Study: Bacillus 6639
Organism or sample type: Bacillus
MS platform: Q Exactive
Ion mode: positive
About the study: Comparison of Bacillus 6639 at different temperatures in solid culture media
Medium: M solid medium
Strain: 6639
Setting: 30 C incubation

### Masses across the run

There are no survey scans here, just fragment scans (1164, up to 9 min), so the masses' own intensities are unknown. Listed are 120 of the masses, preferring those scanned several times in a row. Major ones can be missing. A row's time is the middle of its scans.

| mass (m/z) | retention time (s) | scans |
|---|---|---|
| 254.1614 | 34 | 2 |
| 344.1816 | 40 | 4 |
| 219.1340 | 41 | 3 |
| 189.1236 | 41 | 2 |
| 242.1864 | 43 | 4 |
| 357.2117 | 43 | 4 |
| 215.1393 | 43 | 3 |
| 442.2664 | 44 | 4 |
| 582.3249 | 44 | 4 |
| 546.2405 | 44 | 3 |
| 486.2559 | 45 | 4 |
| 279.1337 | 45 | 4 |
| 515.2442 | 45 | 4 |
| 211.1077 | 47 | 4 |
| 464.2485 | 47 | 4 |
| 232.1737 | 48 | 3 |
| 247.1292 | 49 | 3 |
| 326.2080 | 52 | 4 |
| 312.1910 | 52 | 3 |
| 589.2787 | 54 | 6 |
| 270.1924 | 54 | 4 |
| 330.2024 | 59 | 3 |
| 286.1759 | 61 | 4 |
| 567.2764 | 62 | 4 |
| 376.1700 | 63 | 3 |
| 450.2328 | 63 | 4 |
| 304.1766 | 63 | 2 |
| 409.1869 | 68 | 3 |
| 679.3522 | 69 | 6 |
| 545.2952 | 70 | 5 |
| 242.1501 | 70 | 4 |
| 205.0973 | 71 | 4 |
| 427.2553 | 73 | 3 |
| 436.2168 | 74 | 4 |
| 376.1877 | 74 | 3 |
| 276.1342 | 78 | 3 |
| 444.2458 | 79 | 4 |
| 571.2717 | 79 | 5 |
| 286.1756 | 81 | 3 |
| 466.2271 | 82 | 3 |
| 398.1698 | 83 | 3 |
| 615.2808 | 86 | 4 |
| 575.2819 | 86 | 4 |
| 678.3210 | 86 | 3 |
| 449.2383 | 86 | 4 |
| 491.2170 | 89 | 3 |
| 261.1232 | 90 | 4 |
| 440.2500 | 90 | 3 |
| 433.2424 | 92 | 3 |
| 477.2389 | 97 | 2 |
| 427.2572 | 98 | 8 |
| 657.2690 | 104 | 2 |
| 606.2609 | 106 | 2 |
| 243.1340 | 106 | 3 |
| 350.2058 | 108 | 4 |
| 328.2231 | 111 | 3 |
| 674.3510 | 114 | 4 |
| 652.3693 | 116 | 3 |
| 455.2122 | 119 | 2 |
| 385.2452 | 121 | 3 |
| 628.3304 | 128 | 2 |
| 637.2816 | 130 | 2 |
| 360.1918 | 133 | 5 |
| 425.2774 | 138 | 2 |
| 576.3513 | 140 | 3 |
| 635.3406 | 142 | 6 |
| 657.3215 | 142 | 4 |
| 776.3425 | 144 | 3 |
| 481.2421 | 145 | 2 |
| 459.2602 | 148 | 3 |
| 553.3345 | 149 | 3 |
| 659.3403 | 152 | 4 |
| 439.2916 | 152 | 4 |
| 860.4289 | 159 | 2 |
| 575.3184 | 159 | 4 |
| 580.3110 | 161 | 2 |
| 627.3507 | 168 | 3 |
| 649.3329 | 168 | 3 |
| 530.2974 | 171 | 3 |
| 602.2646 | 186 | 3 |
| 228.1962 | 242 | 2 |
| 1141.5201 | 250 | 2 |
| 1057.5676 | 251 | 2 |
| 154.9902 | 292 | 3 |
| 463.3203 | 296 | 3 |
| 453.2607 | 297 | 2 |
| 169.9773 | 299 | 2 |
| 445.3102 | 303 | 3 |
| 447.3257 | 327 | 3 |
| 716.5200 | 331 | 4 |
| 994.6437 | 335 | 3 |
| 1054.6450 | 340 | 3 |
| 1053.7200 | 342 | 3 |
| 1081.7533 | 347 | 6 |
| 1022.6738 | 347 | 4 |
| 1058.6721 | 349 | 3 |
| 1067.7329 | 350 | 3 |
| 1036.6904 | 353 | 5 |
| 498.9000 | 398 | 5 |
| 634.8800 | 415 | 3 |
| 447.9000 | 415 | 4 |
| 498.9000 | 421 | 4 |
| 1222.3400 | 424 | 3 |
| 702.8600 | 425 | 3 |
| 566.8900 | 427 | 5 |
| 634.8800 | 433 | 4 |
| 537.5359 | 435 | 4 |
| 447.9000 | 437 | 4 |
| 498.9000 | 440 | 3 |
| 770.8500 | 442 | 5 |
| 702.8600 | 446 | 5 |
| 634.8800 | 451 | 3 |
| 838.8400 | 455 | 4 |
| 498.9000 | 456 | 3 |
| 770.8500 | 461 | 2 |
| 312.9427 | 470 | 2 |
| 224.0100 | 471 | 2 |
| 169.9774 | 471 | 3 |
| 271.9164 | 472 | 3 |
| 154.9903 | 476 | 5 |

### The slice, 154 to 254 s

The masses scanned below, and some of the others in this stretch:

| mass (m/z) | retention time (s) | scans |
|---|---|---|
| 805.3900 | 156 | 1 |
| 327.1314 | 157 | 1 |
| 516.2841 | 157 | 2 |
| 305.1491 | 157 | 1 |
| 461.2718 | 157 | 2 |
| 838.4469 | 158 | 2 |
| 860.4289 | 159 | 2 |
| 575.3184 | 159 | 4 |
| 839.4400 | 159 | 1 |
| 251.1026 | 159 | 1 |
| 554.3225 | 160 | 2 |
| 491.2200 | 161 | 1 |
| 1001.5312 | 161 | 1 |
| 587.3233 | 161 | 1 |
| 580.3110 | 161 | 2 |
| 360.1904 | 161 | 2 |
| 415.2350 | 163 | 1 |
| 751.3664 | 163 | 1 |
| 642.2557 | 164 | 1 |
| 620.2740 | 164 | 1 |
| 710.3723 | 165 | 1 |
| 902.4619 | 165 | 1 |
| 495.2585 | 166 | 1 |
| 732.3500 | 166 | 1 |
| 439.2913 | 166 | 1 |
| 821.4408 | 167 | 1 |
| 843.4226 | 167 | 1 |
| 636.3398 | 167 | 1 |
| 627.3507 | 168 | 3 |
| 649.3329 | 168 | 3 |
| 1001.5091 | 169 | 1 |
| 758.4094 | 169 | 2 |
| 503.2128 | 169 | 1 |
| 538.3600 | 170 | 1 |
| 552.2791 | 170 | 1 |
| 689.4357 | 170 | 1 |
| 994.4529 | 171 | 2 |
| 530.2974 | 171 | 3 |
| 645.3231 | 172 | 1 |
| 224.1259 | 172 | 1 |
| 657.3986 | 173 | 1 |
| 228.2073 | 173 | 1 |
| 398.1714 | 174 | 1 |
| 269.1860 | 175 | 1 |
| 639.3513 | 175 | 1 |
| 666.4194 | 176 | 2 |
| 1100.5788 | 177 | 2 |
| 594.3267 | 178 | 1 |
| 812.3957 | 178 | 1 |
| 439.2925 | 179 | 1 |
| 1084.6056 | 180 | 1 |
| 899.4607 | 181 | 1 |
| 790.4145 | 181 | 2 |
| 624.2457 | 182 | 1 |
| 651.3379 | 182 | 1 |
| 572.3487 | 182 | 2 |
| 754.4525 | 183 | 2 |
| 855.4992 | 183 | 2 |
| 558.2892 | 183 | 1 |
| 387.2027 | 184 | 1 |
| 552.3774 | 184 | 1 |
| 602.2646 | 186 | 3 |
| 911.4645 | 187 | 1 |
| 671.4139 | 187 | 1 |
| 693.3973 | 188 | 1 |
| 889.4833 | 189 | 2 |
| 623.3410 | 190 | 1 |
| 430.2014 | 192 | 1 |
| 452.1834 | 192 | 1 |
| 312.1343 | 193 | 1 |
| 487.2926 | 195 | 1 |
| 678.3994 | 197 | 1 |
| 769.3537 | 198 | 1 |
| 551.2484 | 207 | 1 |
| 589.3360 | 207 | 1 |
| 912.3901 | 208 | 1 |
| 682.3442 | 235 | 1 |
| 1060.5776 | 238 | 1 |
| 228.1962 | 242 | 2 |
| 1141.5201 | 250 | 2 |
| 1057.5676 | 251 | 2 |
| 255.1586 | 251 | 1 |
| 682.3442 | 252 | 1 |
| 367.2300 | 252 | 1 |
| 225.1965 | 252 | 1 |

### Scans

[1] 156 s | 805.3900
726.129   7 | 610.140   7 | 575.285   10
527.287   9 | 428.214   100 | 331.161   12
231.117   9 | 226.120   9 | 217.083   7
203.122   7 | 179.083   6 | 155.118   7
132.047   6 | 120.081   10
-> Likely formula C37H56N8O10S ([M+H]+, ion C37H57N8O10S+). This scan alone may not settle the call. Confidence 0.81.
Assigned peaks: 203.122: C9H19N2OS+; 155.118: C8H15N2O+; 132.047: C5H10NOS+; 120.081: C8H10N+

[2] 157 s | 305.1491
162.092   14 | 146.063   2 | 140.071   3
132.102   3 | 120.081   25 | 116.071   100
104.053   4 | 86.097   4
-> Likely CC(=O)NC(Cc1ccccc1)C(=O)N1CCCC1C(=O)O or a close isomer (C16H20N2O4, [M+H]+). Confidence 0.74. Likely class: Carboxylic acids and derivatives.
Assigned peaks: 162.092: C10H12NO+ loss of C6H9NO3; 120.081: C8H10N+ loss of C8H11NO4; 116.071: C5H10NO2+ loss of C11H11NO2; 86.097: C5H12N+

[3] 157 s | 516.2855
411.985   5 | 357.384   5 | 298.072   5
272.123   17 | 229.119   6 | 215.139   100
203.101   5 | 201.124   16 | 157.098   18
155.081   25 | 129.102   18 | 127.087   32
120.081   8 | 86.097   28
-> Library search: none. No confident formula. Fragments with one fitting formula: 157.098 C7H13N2O2+, 155.081 C7H11N2O2+, 129.102 C6H13N2O+, 127.087 C6H11N2O+, 120.081 C8H10N+, 86.097 C5H12N+. Often a marker: 86.097 (leucine or isoleucine immonium); isomers are possible.

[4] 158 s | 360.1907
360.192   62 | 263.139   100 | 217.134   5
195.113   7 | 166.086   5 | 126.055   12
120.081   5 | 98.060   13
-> [M+H]+ of C19H25N3O4; a weak lead is Pro-Pro-Phe, O=C(O)C(Cc1ccccc1)NC(=O)C1CCCN1C(=O)C1CCCN1 or something close to it. Confidence 0.56. Likely class: Polypeptides.
Assigned peaks: 360.192: precursor; 263.139: C14H19N2O3+ loss of C5H7NO; 217.134: C13H17N2O+ loss of C6H9NO3; 195.113: C10H15N2O2+ loss of C9H11NO2; 166.086: C9H12NO2+ loss of C10H14N2O2; 126.055: C6H8NO2+; 120.081: C8H10N+; 98.060: C5H8NO+

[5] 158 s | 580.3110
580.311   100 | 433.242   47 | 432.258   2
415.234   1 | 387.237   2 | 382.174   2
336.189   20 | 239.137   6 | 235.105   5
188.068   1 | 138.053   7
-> Likely CC(C)C(N)C(=O)NC(C(=O)N1CCCC1C(=O)N1CCCC1C(=O)NC(Cc1ccccc1)C(=O)O)C(C)C or a close isomer (C29H43N5O6, [M+Na]+). Confidence 0.78.
Assigned peaks: 580.311: precursor; 433.242: C20H34N4NaO5+ loss of C9H9NO; 387.237: C19H32N4NaO3+ loss of C10H11NO3; 239.137: C10H20N2NaO3+; 235.105: C10H16N2NaO3+; 138.053: C5H9NNaO2+

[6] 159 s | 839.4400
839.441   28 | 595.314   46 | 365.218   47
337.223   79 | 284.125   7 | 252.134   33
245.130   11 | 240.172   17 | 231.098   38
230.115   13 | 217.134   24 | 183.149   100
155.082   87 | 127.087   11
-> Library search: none. No confident formula. Fragments with one fitting formula: 155.082 C7H11N2O2+, 127.087 C6H11N2O+.

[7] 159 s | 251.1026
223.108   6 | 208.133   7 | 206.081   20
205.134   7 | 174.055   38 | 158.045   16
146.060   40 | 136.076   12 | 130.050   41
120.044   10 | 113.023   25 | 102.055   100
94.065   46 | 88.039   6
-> [M+H]+ of C12H14N2O4; a weak lead is methyl 4-(2-aminophenyl)-2-formamido-4-oxobutanoate, COC(=O)C(CC(=O)c1ccccc1N)NC=O or something close to it. Confidence 0.51. Likely class: Carboxylic acids and derivatives.
Possible structures for C12H14N2O4 [M+H]+ (probability): methyl 4-(2-aminophenyl)-2-formamido-4-oxobutanoate, COC(=O)C(CC(=O)c1ccccc1N)NC=O 0.34; other 0.66
Assigned peaks: 223.108: C11H15N2O3+ loss of CO; 206.081: C11H12NO3+ loss of CH3NO; 174.055: C10H8NO2+ loss of C2H7NO2; 158.045: C6H8NO4+ loss of C6H7N; 146.060: C9H8NO+ loss of C3H7NO3; 136.076: C8H10NO+ loss of C4H5NO3; 130.050: C5H8NO3+ loss of C7H7NO; 120.044: C7H6NO+ loss of C5H9NO3; 113.023: C5H5O3+ loss of C7H10N2O; 102.055: C4H8NO2+ loss of C8H7NO2; 94.065: C6H8N+ loss of C6H7NO4; 88.039: C3H6NO2+ loss of C9H9NO2

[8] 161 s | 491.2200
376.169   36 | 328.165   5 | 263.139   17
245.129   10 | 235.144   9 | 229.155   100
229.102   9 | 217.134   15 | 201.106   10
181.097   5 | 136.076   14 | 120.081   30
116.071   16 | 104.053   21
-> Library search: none. Formula candidates: C25H35N2O6S+, score 0.12. Fragments with one fitting formula: 136.076 C8H10NO+, 120.081 C8H10N+, 116.071 C5H10NO2+. Often a marker: 120.081 (phenylalanine immonium); isomers are possible.

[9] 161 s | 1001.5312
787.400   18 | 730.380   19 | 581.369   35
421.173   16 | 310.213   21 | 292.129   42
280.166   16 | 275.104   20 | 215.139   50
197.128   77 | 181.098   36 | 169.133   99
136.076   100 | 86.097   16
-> Likely CC(C)CC(NC(=O)C(NC(=O)C1CCCN1C(=O)C(CCC(=O)O)NC(=O)C(CCC(N)=O)NC(=O)C(N)Cc1ccc(O)cc1)C(C)C)C(=O)NCC(=O)N1CCCC1C(=O)NC(C(=O)O)C(C)C or a close isomer (C47H72N10O14, [M+H]+). Confidence 0.70. Likely class: Carboxylic acids and derivatives.
Assigned peaks: 310.213: C16H28N3O3+; 292.129: C14H18N3O4+; 280.166: C14H22N3O3+; 215.139: C10H19N2O3+; 197.128: C10H17N2O2+; 181.098: C9H13N2O2+; 169.133: C9H17N2O+; 136.076: C8H10NO+; 86.097: C5H12N+

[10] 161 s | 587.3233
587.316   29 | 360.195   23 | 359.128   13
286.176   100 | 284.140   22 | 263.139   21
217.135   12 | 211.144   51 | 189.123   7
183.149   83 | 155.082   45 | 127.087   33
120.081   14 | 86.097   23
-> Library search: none. Formula candidates: C34H43N4O5+, score 0.14. Fragments with one fitting formula: 155.082 C7H11N2O2+, 127.087 C6H11N2O+, 120.081 C8H10N+, 86.097 C5H12N+. Often a marker: 86.097 (leucine or isoleucine immonium); isomers are possible.

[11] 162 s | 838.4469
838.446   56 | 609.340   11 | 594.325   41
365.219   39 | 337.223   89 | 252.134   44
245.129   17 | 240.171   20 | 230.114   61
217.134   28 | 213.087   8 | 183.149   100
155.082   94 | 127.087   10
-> Likely formula C41H59N9O10 ([M+H]+, ion C41H60N9O10+). Confidence 0.95. Likely class: Peptidomimetics.
Possible structures for C41H59N9O10 [M+H]+ (probability): CCC(C)C(NC(=O)C1CCCN1C(=O)CNC(=O)C1CCCN1C(=O)C(Cc1ccccc1)NC(=O)C1CCCN1)C(=O)N1CCCC1C(=O)NC(CC(N)=O)C(=O)O 0.45; CC(C)CC(NC(=O)C1CCCN1C(=O)CNC(=O)C1CCCN1C(=O)C(Cc1ccccc1)NC(=O)C1CCCN1)C(=O)N1CCCC1C(=O)NC(CC(N)=O)C(=O)O (in silico) 0.04; other 0.51
Assigned peaks: 838.446: precursor; 594.325: C27H44N7O8+; 252.134: C12H18N3O3+; 245.129: C14H17N2O2+; 240.171: C12H22N3O2+; 230.114: C9H16N3O4+; 217.134: C13H17N2O+; 213.087: C9H13N2O4+; 183.149: C10H19N2O+; 155.082: C7H11N2O2+; 127.087: C6H11N2O+

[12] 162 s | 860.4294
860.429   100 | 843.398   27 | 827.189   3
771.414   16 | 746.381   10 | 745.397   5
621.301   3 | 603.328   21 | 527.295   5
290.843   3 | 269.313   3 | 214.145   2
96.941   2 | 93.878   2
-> Appears at about the same time as scan 11, and the two masses fit one molecule, C41H59N9O10, as [M+H]+ there and [M+Na]+ here. The ion is then C41H59N9NaO10+.
Possible structures for C41H59N9O10 [M+Na]+ (probability): CCC(C)C(NC(=O)C1CCCN1C(=O)CNC(=O)C1CCCN1C(=O)C(Cc1ccccc1)NC(=O)C1CCCN1)C(=O)N1CCCC1C(=O)NC(CC(N)=O)C(=O)O 0.22; CC(C)CC(NC(=O)C1CCCN1C(=O)CNC(=O)C1CCCN1C(=O)C(Cc1ccccc1)NC(=O)C1CCCN1)C(=O)N1CCCC1C(=O)NC(CC(N)=O)C(=O)O (in silico) 0.09; other 0.69
Assigned peaks: 860.429: precursor; 843.398: C41H56N8NaO10+ loss of NH3; 214.145: C11H20NO3+

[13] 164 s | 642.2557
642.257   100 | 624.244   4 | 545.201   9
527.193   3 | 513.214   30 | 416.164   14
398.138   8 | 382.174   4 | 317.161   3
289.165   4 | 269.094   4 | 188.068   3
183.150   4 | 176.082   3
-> Likely formula C29H41N5O8S ([M+Na]+, ion C29H41N5NaO8S+). Confidence 0.78.
Possible structures for C29H41N5O8S [M+Na]+ (probability): CSCCC(NC(=O)CCC(N)C(=O)O)C(=O)N1CCCC1C(=O)NC(Cc1ccccc1)C(=O)N1CCCC1C(=O)O (in silico) 0.21; other 0.79
Assigned peaks: 642.257: precursor; 527.193: C24H32N4NaO6S+ loss of C5H9NO2; 513.214: C24H34N4NaO5S+ loss of C5H7NO3; 188.068: C9H11NNaO2+; 183.150: C10H19N2O+; 176.082: C9H10N3O+

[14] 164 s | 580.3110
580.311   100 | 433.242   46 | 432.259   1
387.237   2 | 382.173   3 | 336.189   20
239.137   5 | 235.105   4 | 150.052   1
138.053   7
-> Likely CC(C)C(N)C(=O)NC(C(=O)N1CCCC1C(=O)N1CCCC1C(=O)NC(Cc1ccccc1)C(=O)O)C(C)C or a close isomer (C29H43N5O6, [M+Na]+). Confidence 0.78. Likely class: Polypeptides.
Assigned peaks: 580.311: precursor; 433.242: C20H34N4NaO5+ loss of C9H9NO; 387.237: C19H32N4NaO3+ loss of C10H11NO3; 239.137: C10H20N2NaO3+; 235.105: C10H16N2NaO3+; 138.053: C5H9NNaO2+

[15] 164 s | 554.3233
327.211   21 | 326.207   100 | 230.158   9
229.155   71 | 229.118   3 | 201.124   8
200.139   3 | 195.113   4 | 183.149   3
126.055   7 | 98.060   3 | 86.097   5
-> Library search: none. Formula candidates: C31H44N3O6+, score 0.24. Fragments with one fitting formula: 126.055 C6H8NO2+.

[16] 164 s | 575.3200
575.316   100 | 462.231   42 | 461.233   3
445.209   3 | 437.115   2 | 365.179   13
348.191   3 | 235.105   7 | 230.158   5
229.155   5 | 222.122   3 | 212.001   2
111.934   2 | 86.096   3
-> [M+Na]+ of C26H44N6O7; a weak lead is CCC(C)C(NC(=O)C(N)CC(N)=O)C(=O)N1CCCC1C(=O)N1CCCC1C(=O)NC(CC(C)C)C(=O)O or something close to it. Confidence 0.52. Likely class: Polypeptides.
Possible structures for C26H44N6O7 [M+Na]+ (probability): CCC(C)C(NC(=O)C(N)CC(N)=O)C(=O)N1CCCC1C(=O)N1CCCC1C(=O)NC(CC(C)C)C(=O)O 0.43; CCC(C)C(NC(=O)C1CCCN1C(=O)C1CCCN1C(=O)C(NC(=O)C(N)CC(N)=O)C(C)CC)C(=O)O (in silico) 0.03; other 0.54
Assigned peaks: 575.316: precursor; 462.231: C20H33N5NaO6+ loss of C6H11NO; 235.105: C10H16N2NaO3+; 230.158: C7H21N5NaO2+; 229.155: C11H21N2O3+; 222.122: C9H17N3NaO2+; 86.096: C5H12N+

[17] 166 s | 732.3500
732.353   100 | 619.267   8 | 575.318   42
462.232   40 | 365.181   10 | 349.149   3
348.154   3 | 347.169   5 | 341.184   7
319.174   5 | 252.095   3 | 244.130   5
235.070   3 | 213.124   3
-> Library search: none. Formula candidates: C40H50N3O10+, score 0.11.

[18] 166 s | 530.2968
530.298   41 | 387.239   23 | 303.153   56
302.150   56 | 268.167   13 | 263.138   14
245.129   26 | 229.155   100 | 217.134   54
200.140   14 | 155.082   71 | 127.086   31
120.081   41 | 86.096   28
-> [M+H]+ of C27H39N5O6; a weak lead is CCC(C)C(NC(=O)C1CCCN1C(=O)C(Cc1ccccc1)NC(=O)C1CCCN1C(=O)CN)C(=O)O or something close to it. Confidence 0.50. Likely class: Polypeptides.
Assigned peaks: 530.298: precursor; 387.239: C21H31N4O3+ loss of C6H9NO3; 303.153: C11H21N5O5+•; 302.150: C16H20N3O3+; 268.167: C15H24O4+•; 263.138: C14H19N2O3+; 245.129: C14H17N2O2+; 229.155: C11H21N2O3+; 217.134: C13H17N2O+; 200.140: C9H18N3O2+; 155.082: C7H11N2O2+; 127.086: C6H11N2O+; 120.081: C8H10N+; 86.096: C5H12N+

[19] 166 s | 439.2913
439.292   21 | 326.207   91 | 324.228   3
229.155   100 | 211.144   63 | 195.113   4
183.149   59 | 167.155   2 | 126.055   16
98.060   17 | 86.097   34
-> Likely formula C22H38N4O5 ([M+H]+, ion C22H39N4O5+). Confidence 0.97. Likely class: Polypeptides.
Possible structures for C22H38N4O5 [M+H]+ (probability): CC(C)CC(N)C(=O)N1CCCC1C(=O)N1CCCC1C(=O)NC(CC(C)C)C(=O)O 0.09; CCC(C)C(N)C(=O)N1CCCC1C(=O)N1CCCC1C(=O)NC(CC(C)C)C(=O)O (in silico) 0.07; CCC(C)C(NC(=O)C1CCCN1C(=O)C1CCCN1C(=O)C(N)CC(C)C)C(=O)O (in silico) 0.04; CCC(C)C(N)C(=O)N1CCCC1C(=O)N1CCCC1C(=O)NC(C(=O)O)C(C)CC (in silico) 0.04; other 0.76
Assigned peaks: 439.292: precursor; 326.207: C16H28N3O4+ loss of C6H11NO; 229.155: C11H21N2O3+; 211.144: C11H19N2O2+; 183.149: C10H19N2O+; 126.055: C6H8NO2+; 98.060: C5H8NO+; 86.097: C5H12N+

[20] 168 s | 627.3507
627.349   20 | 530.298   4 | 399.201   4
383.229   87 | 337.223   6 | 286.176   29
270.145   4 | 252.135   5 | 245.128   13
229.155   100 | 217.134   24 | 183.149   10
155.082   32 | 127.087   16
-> Likely Isoleucine, L-prolyl-phenylalanyl-prolylglycyl-prolyl-, CCC(C)C(NC(=O)C1CCCN1C(=O)CNC(=O)C1CCCN1C(=O)C(Cc1ccccc1)NC(=O)C1CCCN1)C(=O)O or a close isomer (C32H46N6O7, [M+H]+). Confidence 0.72. Likely class: Polypeptides.
Assigned peaks: 627.349: precursor; 530.298: C27H40N5O6+ loss of C5H7NO; 383.229: C18H31N4O5+; 286.176: C13H24N3O4+; 252.135: C12H18N3O3+; 245.128: C14H17N2O2+; 229.155: C11H21N2O3+; 217.134: C13H17N2O+; 183.149: C10H19N2O+; 155.082: C7H11N2O2+; 127.087: C6H11N2O+

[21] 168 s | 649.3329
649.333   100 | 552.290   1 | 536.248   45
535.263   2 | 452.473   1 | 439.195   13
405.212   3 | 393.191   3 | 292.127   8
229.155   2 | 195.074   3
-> Comes out with scan 20, and the two masses fit one molecule, C32H46N6O7, as [M+H]+ there and [M+Na]+ here. Likely Isoleucine, L-prolyl-phenylalanyl-prolylglycyl-prolyl-, CCC(C)C(NC(=O)C1CCCN1C(=O)CNC(=O)C1CCCN1C(=O)C(Cc1ccccc1)NC(=O)C1CCCN1)C(=O)O or a close isomer (C32H46N6O7, [M+Na]+). Confidence 0.70. Likely class: Polypeptides.
Assigned peaks: 649.333: precursor; 536.248: C26H35N5NaO6+ loss of C6H11NO; 292.127: C12H19N3NaO4+; 195.074: C7H12N2NaO3+

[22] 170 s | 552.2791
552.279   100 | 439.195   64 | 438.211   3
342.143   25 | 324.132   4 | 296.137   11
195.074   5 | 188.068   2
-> Elutes with scan 18, and together they fit one molecule, C27H39N5O6, as [M+H]+ there and [M+Na]+ here. Going by this scan only: [M+Na]+ of C27H39N5O6; a weak lead is CC(C)CC(NC(=O)C1CCCN1C(=O)C(Cc1ccccc1)NC(=O)C1CCCN1C(=O)CN)C(=O)O or something close to it. Confidence 0.52. Likely class: Polypeptides.
Assigned peaks: 552.279: precursor; 439.195: C21H28N4NaO5+ loss of C6H11NO; 438.211: C21H29N5NaO4+ loss of C6H10O2; 342.143: C16H21N3NaO4+; 195.074: C7H12N2NaO3+

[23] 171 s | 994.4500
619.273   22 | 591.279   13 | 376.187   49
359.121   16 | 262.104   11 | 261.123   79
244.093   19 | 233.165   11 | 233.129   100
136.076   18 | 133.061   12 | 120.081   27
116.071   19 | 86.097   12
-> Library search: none. No confident formula. Fragments with one fitting formula: 136.076 C8H10NO+, 120.081 C8H10N+, 116.071 C5H10NO2+, 86.097 C5H12N+. Often a marker: 136.076 (tyrosine immonium), 120.081 (phenylalanine immonium); isomers are possible.

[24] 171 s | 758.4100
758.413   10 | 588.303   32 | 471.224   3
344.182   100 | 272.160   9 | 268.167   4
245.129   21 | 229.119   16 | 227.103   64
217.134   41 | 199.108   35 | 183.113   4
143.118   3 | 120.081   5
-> Likely formula C37H55N7O10 ([M+H]+, ion C37H56N7O10+). Confidence 0.81.
Possible structures for C37H55N7O10 [M+H]+ (probability): CC(NC(=O)C(N)C(C)C)C(=O)N1CCCC1C(=O)NC(Cc1ccccc1)C(=O)N1CCCC1C(=O)NC(CCC(=O)O)C(=O)NC(C(=O)O)C(C)C (in silico) 0.15; other 0.85
Assigned peaks: 758.413: precursor; 588.303: C29H42N5O8+ loss of C8H14N2O2; 272.160: C12H22N3O4+; 245.129: C14H17N2O2+; 227.103: C10H15N2O4+; 217.134: C13H17N2O+; 199.108: C9H15N2O3+; 120.081: C8H10N+

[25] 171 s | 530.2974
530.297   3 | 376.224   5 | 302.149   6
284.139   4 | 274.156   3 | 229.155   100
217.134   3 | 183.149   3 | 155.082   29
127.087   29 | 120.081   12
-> Likely formula C27H39N5O6 ([M+H]+, ion C27H40N5O6+). Confidence 0.98. Likely class: Polypeptides.
Possible structures for C27H39N5O6 [M+H]+ (probability): CCC(C)C(NC(=O)C1CCCN1C(=O)C(Cc1ccccc1)NC(=O)C1CCCN1C(=O)CN)C(=O)O 0.49; CC(C)CC(NC(=O)C1CCCN1C(=O)C(Cc1ccccc1)NC(=O)C1CCCN1C(=O)CN)C(=O)O 0.21; other 0.30
Assigned peaks: 530.297: precursor; 376.224: C20H30N3O4+ loss of C7H10N2O2; 302.149: C16H20N3O3+; 229.155: C11H21N2O3+; 155.082: C7H11N2O2+; 127.087: C6H11N2O+; 120.081: C8H10N+

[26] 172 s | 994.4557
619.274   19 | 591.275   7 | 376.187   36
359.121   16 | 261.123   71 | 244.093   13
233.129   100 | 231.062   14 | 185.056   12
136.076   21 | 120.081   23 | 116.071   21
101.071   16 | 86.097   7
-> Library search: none. No confident formula. Fragments with one fitting formula: 136.076 C8H10NO+, 120.081 C8H10N+, 116.071 C5H10NO2+, 101.071 C4H9N2O+, 86.097 C5H12N+. Often a marker: 136.076 (tyrosine immonium), 120.081 (phenylalanine immonium); isomers are possible.

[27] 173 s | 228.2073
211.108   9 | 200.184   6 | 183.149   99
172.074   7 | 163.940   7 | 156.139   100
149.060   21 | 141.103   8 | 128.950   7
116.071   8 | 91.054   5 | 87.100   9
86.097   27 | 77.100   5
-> Best ion formula, uncertain: C12H26N3O+. Confidence 0.85.
Assigned peaks: 183.149: C10H19N2O+ loss of C2H7N; 156.139: C9H18NO+ loss of C3H8N2; 141.103: C7H13N2O+ loss of C5H13N; 91.054: C7H7+; 86.097: C5H12N+ loss of C7H14N2O

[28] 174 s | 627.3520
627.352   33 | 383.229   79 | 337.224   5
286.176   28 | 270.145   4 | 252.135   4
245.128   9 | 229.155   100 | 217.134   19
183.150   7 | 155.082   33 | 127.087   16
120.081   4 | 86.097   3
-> Likely Isoleucine, L-prolyl-phenylalanyl-prolylglycyl-prolyl-, CCC(C)C(NC(=O)C1CCCN1C(=O)CNC(=O)C1CCCN1C(=O)C(Cc1ccccc1)NC(=O)C1CCCN1)C(=O)O or a close isomer (C32H46N6O7, [M+H]+). Confidence 0.72.
Assigned peaks: 627.352: precursor; 383.229: C18H31N4O5+; 286.176: C13H24N3O4+; 270.145: C12H20N3O4+; 252.135: C12H18N3O3+; 245.128: C14H17N2O2+; 229.155: C11H21N2O3+; 217.134: C13H17N2O+; 183.150: C10H19N2O+; 155.082: C7H11N2O2+; 127.087: C6H11N2O+

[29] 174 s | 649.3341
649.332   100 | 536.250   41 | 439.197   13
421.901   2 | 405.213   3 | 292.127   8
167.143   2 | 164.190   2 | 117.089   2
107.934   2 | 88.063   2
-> Comes out with scan 20, and the two masses fit one molecule, C32H46N6O7, as [M+H]+ there and [M+Na]+ here. [M+Na]+ of C32H46N6O7; a weak lead is Isoleucine, L-prolyl-phenylalanyl-prolylglycyl-prolyl-, CCC(C)C(NC(=O)C1CCCN1C(=O)CNC(=O)C1CCCN1C(=O)C(Cc1ccccc1)NC(=O)C1CCCN1)C(=O)O or something close to it. Confidence 0.69. Likely class: Polypeptides.
Assigned peaks: 649.332: precursor; 439.197: C23H27N4O5+; 292.127: C12H19N3NaO4+

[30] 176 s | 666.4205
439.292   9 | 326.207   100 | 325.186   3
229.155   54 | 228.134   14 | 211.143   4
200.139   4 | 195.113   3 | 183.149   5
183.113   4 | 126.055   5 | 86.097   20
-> Likely formula C32H55N7O8 ([M+H]+, ion C32H56N7O8+). Confidence 0.73. Likely class: Polypeptides.
Assigned peaks: 439.292: C22H39N4O5+; 326.207: C16H28N3O4+; 229.155: C11H21N2O3+; 228.134: C10H18N3O3+; 211.143: C11H19N2O2+; 183.149: C10H19N2O+; 183.113: C9H15N2O2+; 126.055: C6H8NO2+; 86.097: C5H12N+

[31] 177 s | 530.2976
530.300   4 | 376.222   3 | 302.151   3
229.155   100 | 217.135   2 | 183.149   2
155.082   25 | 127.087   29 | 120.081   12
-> Ion formula C27H40N5O6+; adduct and structure open. Confidence 1.00. Likely class: Polypeptides.
Assigned peaks: 530.300: precursor; 229.155: C11H21N2O3+; 155.082: C7H11N2O2+; 127.087: C6H11N2O+; 120.081: C8H10N+

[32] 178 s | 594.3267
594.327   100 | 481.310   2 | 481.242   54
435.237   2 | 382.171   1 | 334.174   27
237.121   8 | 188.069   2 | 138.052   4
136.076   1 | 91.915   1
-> [M+Na]+ of C30H45N5O6; a weak lead is CC(C)CC(NC(=O)C(Cc1ccccc1)NC(=O)C1CCCN1C(=O)C1CCCN1C(=O)C(N)C(C)C)C(=O)O or something close to it. Confidence 0.52. Likely class: Polypeptides.
Possible structures for C30H45N5O6 [M+Na]+ (probability): CC(C)CC(NC(=O)C(Cc1ccccc1)NC(=O)C1CCCN1C(=O)C1CCCN1C(=O)C(N)C(C)C)C(=O)O 0.37; CCC(C)C(NC(=O)C(Cc1ccccc1)NC(=O)C1CCCN1C(=O)C1CCCN1C(=O)C(N)C(C)C)C(=O)O (in silico) 0.07; other 0.56
Assigned peaks: 594.327: precursor; 481.242: C24H34N4NaO5+ loss of C6H11NO; 334.174: C15H25N3NaO4+; 237.121: C10H18N2NaO3+; 138.052: C5H9NNaO2+

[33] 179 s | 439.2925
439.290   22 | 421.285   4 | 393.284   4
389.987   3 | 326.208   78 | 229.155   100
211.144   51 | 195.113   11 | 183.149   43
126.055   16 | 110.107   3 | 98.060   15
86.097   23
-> Likely formula C22H38N4O5 ([M+H]+, ion C22H39N4O5+). Confidence 0.97.
Possible structures for C22H38N4O5 [M+H]+ (probability): CC(C)CC(N)C(=O)N1CCCC1C(=O)N1CCCC1C(=O)NC(CC(C)C)C(=O)O 0.09; CCC(C)C(N)C(=O)N1CCCC1C(=O)N1CCCC1C(=O)NC(CC(C)C)C(=O)O (in silico) 0.07; CCC(C)C(NC(=O)C1CCCN1C(=O)C1CCCN1C(=O)C(N)CC(C)C)C(=O)O (in silico) 0.04; CCC(C)C(N)C(=O)N1CCCC1C(=O)N1CCCC1C(=O)NC(C(=O)O)C(C)CC (in silico) 0.04; other 0.76
Assigned peaks: 439.290: precursor; 326.208: C16H28N3O4+ loss of C6H11NO; 229.155: C11H21N2O3+; 211.144: C11H19N2O2+; 195.113: C10H15N2O2+; 183.149: C10H19N2O+; 126.055: C6H8NO2+; 98.060: C5H8NO+; 86.097: C5H12N+

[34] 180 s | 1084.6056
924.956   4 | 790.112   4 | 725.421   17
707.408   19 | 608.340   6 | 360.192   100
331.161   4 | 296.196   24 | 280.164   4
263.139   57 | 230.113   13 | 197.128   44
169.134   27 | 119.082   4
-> [M+H]+ of C52H81N11O14; a weak lead is CC(C)C(NC(=O)C(NC(=O)C1CCCN1C(=O)C(NC(=O)C(CCC(N)=O)NC(=O)C(N)C(C)O)C(C)O)C(C)C)C(=O)NC(C(=O)N1CCCC1C(=O)N1CCCC1C(=O)NC(Cc1ccccc1)C(=O)O)C(C)C or something close to it. Confidence 0.51. Likely class: Carboxylic acids and derivatives.
Possible structures for C52H81N11O14 [M+H]+ (probability): CC(C)C(NC(=O)C(NC(=O)C1CCCN1C(=O)C(NC(=O)C(CCC(N)=O)NC(=O)C(N)C(C)O)C(C)O)C(C)C)C(=O)NC(C(=O)N1CCCC1C(=O)N1CCCC1C(=O)NC(Cc1ccccc1)C(=O)O)C(C)C 0.35; other 0.65
Assigned peaks: 296.196: C15H26N3O3+; 280.164: C10H18N9O+; 263.139: C14H19N2O3+; 230.113: C9H16N3O4+; 197.128: C10H17N2O2+; 169.134: C9H17N2O+; 119.082: C4H11N2O2+

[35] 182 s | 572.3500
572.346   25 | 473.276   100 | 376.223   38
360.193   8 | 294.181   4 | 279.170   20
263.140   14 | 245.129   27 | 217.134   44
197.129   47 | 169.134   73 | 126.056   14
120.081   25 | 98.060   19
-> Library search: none. No confident formula. Fragments with one fitting formula: 169.134 C9H17N2O+, 126.056 C6H8NO2+, 120.081 C8H10N+, 98.060 C5H8NO+. Often a marker: 120.081 (phenylalanine immonium); isomers are possible.

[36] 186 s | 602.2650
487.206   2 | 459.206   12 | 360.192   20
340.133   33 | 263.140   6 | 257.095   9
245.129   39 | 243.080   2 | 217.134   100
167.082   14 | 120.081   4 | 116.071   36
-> Likely formula C29H39N5O7S ([M+H]+, ion C29H40N5O7S+). Confidence 1.00.
Possible structures for C29H39N5O7S [M+H]+ (probability): CSCCC(NC(=O)C1CCC(=O)N1)C(=O)N1CCCC1C(=O)NC(Cc1ccccc1)C(=O)N1CCCC1C(=O)O (in silico) 0.22; other 0.78
Assigned peaks: 459.206: C23H31N4O4S+ loss of C6H9NO3; 340.133: C15H22N3O4S+; 263.140: C14H19N2O3+; 245.129: C14H17N2O2+; 217.134: C13H17N2O+; 167.082: C8H11N2O2+; 120.081: C8H10N+; 116.071: C5H10NO2+

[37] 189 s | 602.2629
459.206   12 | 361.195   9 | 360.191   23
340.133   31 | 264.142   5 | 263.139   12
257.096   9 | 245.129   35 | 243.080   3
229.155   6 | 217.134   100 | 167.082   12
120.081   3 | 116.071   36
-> Likely formula C29H39N5O7S ([M+H]+, ion C29H40N5O7S+). Confidence 0.99.
Possible structures for C29H39N5O7S [M+H]+ (probability): CSCCC(NC(=O)C1CCC(=O)N1)C(=O)N1CCCC1C(=O)NC(Cc1ccccc1)C(=O)N1CCCC1C(=O)O (in silico) 0.22; other 0.78
Assigned peaks: 459.206: C23H31N4O4S+ loss of C6H9NO3; 340.133: C15H22N3O4S+; 263.139: C14H19N2O3+; 245.129: C14H17N2O2+; 229.155: C11H21N2O3+; 217.134: C13H17N2O+; 167.082: C8H11N2O2+; 116.071: C5H10NO2+

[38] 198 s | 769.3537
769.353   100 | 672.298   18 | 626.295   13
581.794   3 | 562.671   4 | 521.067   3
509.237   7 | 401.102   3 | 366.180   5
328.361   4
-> Best ion formula, uncertain: C39H50N6NaO9+. Confidence 0.51.
Assigned peaks: 769.353: precursor; 672.298: C34H43N5NaO8+ loss of C5H7NO

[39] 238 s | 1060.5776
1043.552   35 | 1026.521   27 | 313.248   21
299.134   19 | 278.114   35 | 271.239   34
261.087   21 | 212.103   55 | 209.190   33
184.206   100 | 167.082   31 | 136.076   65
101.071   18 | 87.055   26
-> [M+NH4]+ of C48H74N12O14; a weak lead is Marihysin A, CCCCCCCCCCCC1CC(=O)NC(CC(N)=O)C(=O)NC(Cc2ccc(O)cc2)C(=O)NC(CC(N)=O)C(=O)NC(CO)C(=O)NC(CC(N)=O)C(=O)NC(CCC(N)=O)C(=O)N2CCCC2C(=O)N1 or something close to it. Confidence 0.52. Likely class: Peptidomimetics.
Assigned peaks: 1043.552: C48H75N12O14+ loss of NH3; 313.248: C17H33N2O3+; 271.239: C15H31N2O2+; 261.087: C13H13N2O4+; 212.103: C9H14N3O3+; 209.190: C14H25O+; 184.206: C12H26N+; 167.082: C8H11N2O2+; 136.076: C8H10NO+; 101.071: C4H9N2O+; 87.055: C3H7N2O+

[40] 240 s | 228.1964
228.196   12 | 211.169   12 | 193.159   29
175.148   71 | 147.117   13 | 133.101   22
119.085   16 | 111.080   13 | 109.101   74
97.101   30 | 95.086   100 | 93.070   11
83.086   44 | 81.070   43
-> Ion formula C13H26NO2+; adduct and structure open. Confidence 1.00. Likely class: Fatty Acyls.
Assigned peaks: 228.196: precursor; 211.169: C13H23O2+ loss of NH3; 193.159: C13H21O+ loss of H2O + NH3; 175.148: C13H19+ loss of 2 H2O + NH3; 147.117: C11H15+; 133.101: C10H13+; 119.085: C9H11+; 111.080: C7H11O+ loss of C6H15NO; 109.101: C8H13+ loss of C5H13NO2; 97.101: C7H13+ loss of C6H13NO2; 95.086: C7H11+ loss of C6H15NO2; 93.070: C7H9+; 83.086: C6H11+ loss of C7H15NO2; 81.070: C6H9+ loss of C7H17NO2

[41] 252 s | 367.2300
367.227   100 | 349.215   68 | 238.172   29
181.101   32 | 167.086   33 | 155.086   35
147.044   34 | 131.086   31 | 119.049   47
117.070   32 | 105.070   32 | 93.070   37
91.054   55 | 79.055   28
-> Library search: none. No confident formula. Fragments with one fitting formula: 155.086 C12H11+, 131.086 C10H11+, 117.070 C9H9+, 105.070 C8H9+, 93.070 C7H9+, 91.054 C7H7+, 79.055 C6H7+. Often a marker: 91.054 (benzyl or tropylium); isomers are possible.

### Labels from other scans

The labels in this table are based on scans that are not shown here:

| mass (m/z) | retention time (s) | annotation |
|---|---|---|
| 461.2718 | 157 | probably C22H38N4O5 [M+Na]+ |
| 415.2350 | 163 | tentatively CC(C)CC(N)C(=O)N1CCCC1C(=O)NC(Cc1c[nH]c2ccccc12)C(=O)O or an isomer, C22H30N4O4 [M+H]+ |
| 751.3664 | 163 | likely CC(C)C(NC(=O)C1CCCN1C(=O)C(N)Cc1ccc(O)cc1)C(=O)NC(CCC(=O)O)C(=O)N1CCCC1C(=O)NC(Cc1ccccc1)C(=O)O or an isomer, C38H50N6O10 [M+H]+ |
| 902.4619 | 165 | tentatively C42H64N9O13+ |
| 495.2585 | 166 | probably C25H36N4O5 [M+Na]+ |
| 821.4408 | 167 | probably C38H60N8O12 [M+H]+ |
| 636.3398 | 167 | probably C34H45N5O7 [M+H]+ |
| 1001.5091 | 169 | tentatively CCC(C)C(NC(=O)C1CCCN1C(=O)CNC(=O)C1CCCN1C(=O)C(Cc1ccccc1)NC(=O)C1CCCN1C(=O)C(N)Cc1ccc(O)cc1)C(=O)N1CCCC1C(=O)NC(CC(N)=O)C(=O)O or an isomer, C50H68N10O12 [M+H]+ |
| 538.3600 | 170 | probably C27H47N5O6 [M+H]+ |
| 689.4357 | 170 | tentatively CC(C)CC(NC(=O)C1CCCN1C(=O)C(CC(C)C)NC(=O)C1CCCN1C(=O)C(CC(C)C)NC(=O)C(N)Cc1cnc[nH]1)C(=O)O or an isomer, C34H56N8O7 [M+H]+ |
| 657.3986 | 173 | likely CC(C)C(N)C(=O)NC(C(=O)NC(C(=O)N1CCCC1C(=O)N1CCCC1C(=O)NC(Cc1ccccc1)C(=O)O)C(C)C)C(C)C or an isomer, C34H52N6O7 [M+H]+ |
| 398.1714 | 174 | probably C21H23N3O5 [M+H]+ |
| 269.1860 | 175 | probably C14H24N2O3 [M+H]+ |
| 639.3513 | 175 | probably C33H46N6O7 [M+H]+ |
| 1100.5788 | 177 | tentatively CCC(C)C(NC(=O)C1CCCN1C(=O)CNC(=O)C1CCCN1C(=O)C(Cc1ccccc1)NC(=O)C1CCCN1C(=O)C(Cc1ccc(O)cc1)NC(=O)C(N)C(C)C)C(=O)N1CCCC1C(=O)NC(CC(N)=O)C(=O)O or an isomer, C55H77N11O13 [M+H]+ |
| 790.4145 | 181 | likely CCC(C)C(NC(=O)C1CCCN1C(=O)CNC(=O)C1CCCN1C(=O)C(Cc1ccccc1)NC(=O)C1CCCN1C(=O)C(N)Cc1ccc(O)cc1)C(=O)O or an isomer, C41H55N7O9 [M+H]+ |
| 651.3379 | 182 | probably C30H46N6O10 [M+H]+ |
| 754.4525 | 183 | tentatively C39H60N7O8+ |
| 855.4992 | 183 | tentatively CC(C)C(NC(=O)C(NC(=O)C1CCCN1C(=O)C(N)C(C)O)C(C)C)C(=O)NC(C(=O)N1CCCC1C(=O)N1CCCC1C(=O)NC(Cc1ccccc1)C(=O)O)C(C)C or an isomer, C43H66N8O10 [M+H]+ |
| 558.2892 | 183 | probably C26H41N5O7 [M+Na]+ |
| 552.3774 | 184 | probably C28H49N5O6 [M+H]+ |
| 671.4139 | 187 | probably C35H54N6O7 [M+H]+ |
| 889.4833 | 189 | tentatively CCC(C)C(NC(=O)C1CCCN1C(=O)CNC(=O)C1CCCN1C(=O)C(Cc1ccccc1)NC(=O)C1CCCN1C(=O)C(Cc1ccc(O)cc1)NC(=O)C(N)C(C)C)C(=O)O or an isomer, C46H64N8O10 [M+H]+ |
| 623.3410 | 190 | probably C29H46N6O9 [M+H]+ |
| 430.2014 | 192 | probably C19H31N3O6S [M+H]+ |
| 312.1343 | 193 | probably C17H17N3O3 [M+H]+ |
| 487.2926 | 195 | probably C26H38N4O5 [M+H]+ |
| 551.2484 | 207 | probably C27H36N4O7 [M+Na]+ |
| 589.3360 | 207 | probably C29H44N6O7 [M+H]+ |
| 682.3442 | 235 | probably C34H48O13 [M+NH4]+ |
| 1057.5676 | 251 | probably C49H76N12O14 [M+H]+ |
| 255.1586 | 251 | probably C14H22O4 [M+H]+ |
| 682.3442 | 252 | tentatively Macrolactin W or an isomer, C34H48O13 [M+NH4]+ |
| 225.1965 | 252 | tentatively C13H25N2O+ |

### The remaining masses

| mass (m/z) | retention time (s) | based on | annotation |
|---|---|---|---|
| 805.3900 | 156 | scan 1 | probably C37H56N8O10S [M+H]+ |
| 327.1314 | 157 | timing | probably [M+Na]+ of the molecule that gives 305.1491 (likely CC(=O)NC(Cc1ccccc1)C(=O)N1CCCC1C(=O)O or an isomer) |
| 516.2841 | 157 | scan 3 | unknown |
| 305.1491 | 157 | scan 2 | likely CC(=O)NC(Cc1ccccc1)C(=O)N1CCCC1C(=O)O or an isomer, C16H20N2O4 [M+H]+ |
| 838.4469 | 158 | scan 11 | probably C41H59N9O10 [M+H]+ |
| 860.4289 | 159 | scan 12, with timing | probably [M+Na]+ of the molecule that gives 838.4469 (C41H59N9O10) |
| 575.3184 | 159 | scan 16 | tentatively CCC(C)C(NC(=O)C(N)CC(N)=O)C(=O)N1CCCC1C(=O)N1CCCC1C(=O)NC(CC(C)C)C(=O)O or an isomer, C26H44N6O7 [M+Na]+ |
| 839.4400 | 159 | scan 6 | unknown |
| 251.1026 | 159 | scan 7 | tentatively methyl 4-(2-aminophenyl)-2-formamido-4-oxobutanoate or an isomer, C12H14N2O4 [M+H]+ |
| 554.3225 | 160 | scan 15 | unknown |
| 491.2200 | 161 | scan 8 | unknown |
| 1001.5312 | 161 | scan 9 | likely CC(C)CC(NC(=O)C(NC(=O)C1CCCN1C(=O)C(CCC(=O)O)NC(=O)C(CCC(N)=O)NC(=O)C(N)Cc1ccc(O)cc1)C(C)C)C(=O)NCC(=O)N1CCCC1C(=O)NC(C(=O)O)C(C)C or an isomer, C47H72N10O14 [M+H]+ |
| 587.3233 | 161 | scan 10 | unknown |
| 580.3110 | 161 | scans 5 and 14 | likely CC(C)C(N)C(=O)NC(C(=O)N1CCCC1C(=O)N1CCCC1C(=O)NC(Cc1ccccc1)C(=O)O)C(C)C or an isomer, C29H43N5O6 [M+Na]+ |
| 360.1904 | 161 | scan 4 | tentatively Pro-Pro-Phe or an isomer, C19H25N3O4 [M+H]+ |
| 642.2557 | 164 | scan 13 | probably C29H41N5O8S [M+Na]+ |
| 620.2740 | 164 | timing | probably [M+H]+ of the molecule that gives 642.2557 (C29H41N5O8S) |
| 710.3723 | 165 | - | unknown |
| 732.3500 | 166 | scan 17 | unknown |
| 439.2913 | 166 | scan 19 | probably C22H38N4O5 [M+H]+ |
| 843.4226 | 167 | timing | probably [M+Na]+ of the molecule that gives 821.4408 (C38H60N8O12) |
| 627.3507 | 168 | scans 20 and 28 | likely Isoleucine, L-prolyl-phenylalanyl-prolylglycyl-prolyl- or an isomer, C32H46N6O7 [M+H]+ |
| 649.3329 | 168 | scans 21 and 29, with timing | probably [M+Na]+ of the molecule that gives 627.3507 (C32H46N6O7) |
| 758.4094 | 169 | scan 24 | probably C37H55N7O10 [M+H]+ |
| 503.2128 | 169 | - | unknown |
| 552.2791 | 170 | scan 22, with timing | tentatively CC(C)CC(NC(=O)C1CCCN1C(=O)C(Cc1ccccc1)NC(=O)C1CCCN1C(=O)CN)C(=O)O or an isomer, C27H39N5O6 [M+Na]+, though it may just be [M+Na]+ of the molecule that gives 530.2974 (C27H39N5O6) |
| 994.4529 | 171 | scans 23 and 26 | unknown |
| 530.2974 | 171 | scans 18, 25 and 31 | tentatively CCC(C)C(NC(=O)C1CCCN1C(=O)C(Cc1ccccc1)NC(=O)C1CCCN1C(=O)CN)C(=O)O or an isomer, C27H39N5O6 [M+H]+ |
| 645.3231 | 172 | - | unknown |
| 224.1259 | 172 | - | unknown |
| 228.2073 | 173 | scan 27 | tentatively C12H26N3O+ |
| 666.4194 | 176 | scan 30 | probably C32H55N7O8 [M+H]+ |
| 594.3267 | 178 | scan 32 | tentatively CC(C)CC(NC(=O)C(Cc1ccccc1)NC(=O)C1CCCN1C(=O)C1CCCN1C(=O)C(N)C(C)C)C(=O)O or an isomer, C30H45N5O6 [M+Na]+ |
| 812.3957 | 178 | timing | probably [M+Na]+ of the molecule that gives 790.4145 (C41H55N7O9) |
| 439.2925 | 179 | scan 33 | probably C22H38N4O5 [M+H]+ |
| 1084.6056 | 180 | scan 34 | tentatively CC(C)C(NC(=O)C(NC(=O)C1CCCN1C(=O)C(NC(=O)C(CCC(N)=O)NC(=O)C(N)C(C)O)C(C)O)C(C)C)C(=O)NC(C(=O)N1CCCC1C(=O)N1CCCC1C(=O)NC(Cc1ccccc1)C(=O)O)C(C)C or an isomer, C52H81N11O14 [M+H]+ |
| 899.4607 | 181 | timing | probably [M+2Na-H]+ of the molecule that gives 855.4992 (C43H66N8O10) |
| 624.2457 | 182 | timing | probably [M+Na]+ of the molecule that gives 602.2646 (C29H39N5O7S) |
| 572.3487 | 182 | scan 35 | unknown |
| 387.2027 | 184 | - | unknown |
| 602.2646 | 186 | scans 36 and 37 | probably C29H39N5O7S [M+H]+ |
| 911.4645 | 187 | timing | probably [M+Na]+ of the molecule that gives 889.4833 (C46H64N8O10) |
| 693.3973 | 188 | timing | probably [M+Na]+ of the molecule that gives 671.4139 (C35H54N6O7) |
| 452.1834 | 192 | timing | probably [M+Na]+ of the molecule that gives 430.2014 (C19H31N3O6S) |
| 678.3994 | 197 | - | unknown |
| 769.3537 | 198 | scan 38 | tentatively C39H50N6NaO9+ |
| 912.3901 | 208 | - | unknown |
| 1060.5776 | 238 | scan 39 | tentatively Marihysin A or an isomer, C48H74N12O14 [M+NH4]+ |
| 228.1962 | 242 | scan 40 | C13H26NO2+ |
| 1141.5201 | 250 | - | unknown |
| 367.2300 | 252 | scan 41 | unknown |

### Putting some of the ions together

- At 157 s, 2 masses probably come from one molecule, likely CC(=O)NC(Cc1ccccc1)C(=O)N1CCCC1C(=O)O or an isomer (C16H20N2O4): 305.1491 [M+H]+ and 327.1314 [M+Na]+.
- At 158 s, 2 masses probably come from one molecule, C41H59N9O10: 838.4469 [M+H]+ and 860.4289 [M+Na]+.
- At 164 s, 2 masses probably come from one molecule, C29H41N5O8S: 642.2557 [M+Na]+ and 620.2740 [M+H]+.
- At 167 s, 2 masses probably come from one molecule, C38H60N8O12: 821.4408 [M+H]+ and 843.4226 [M+Na]+.
- At 168 s, 2 masses probably come from one molecule, likely Isoleucine, L-prolyl-phenylalanyl-prolylglycyl-prolyl- or an isomer (C32H46N6O7): 627.3507 [M+H]+ and 649.3329 [M+Na]+.
- At 181 s, 2 masses probably come from one molecule, likely CCC(C)C(NC(=O)C1CCCN1C(=O)CNC(=O)C1CCCN1C(=O)C(Cc1ccccc1)NC(=O)C1CCCN1C(=O)C(N)Cc1ccc(O)cc1)C(=O)O or an isomer (C41H55N7O9): 790.4145 [M+H]+ and 812.3957 [M+Na]+.
- At 183 s, 2 masses probably come from one molecule, tentatively CC(C)C(NC(=O)C(NC(=O)C1CCCN1C(=O)C(N)C(C)O)C(C)C)C(=O)NC(C(=O)N1CCCC1C(=O)N1CCCC1C(=O)NC(Cc1ccccc1)C(=O)O)C(C)C or an isomer (C43H66N8O10): 855.4992 [M+H]+ and 899.4607 [M+2Na-H]+.
- At 186 s, 2 masses probably come from one molecule, C29H39N5O7S: 602.2646 [M+H]+ and 624.2457 [M+Na]+.
- At 187 s, 2 masses probably come from one molecule, C35H54N6O7: 671.4139 [M+H]+ and 693.3973 [M+Na]+.
- At 189 s, 2 masses probably come from one molecule, tentatively CCC(C)C(NC(=O)C1CCCN1C(=O)CNC(=O)C1CCCN1C(=O)C(Cc1ccccc1)NC(=O)C1CCCN1C(=O)C(Cc1ccc(O)cc1)NC(=O)C(N)C(C)C)C(=O)O or an isomer (C46H64N8O10): 889.4833 [M+H]+ and 911.4645 [M+Na]+.
- At 192 s, 2 masses probably come from one molecule, C19H31N3O6S: 430.2014 [M+H]+ and 452.1834 [M+Na]+.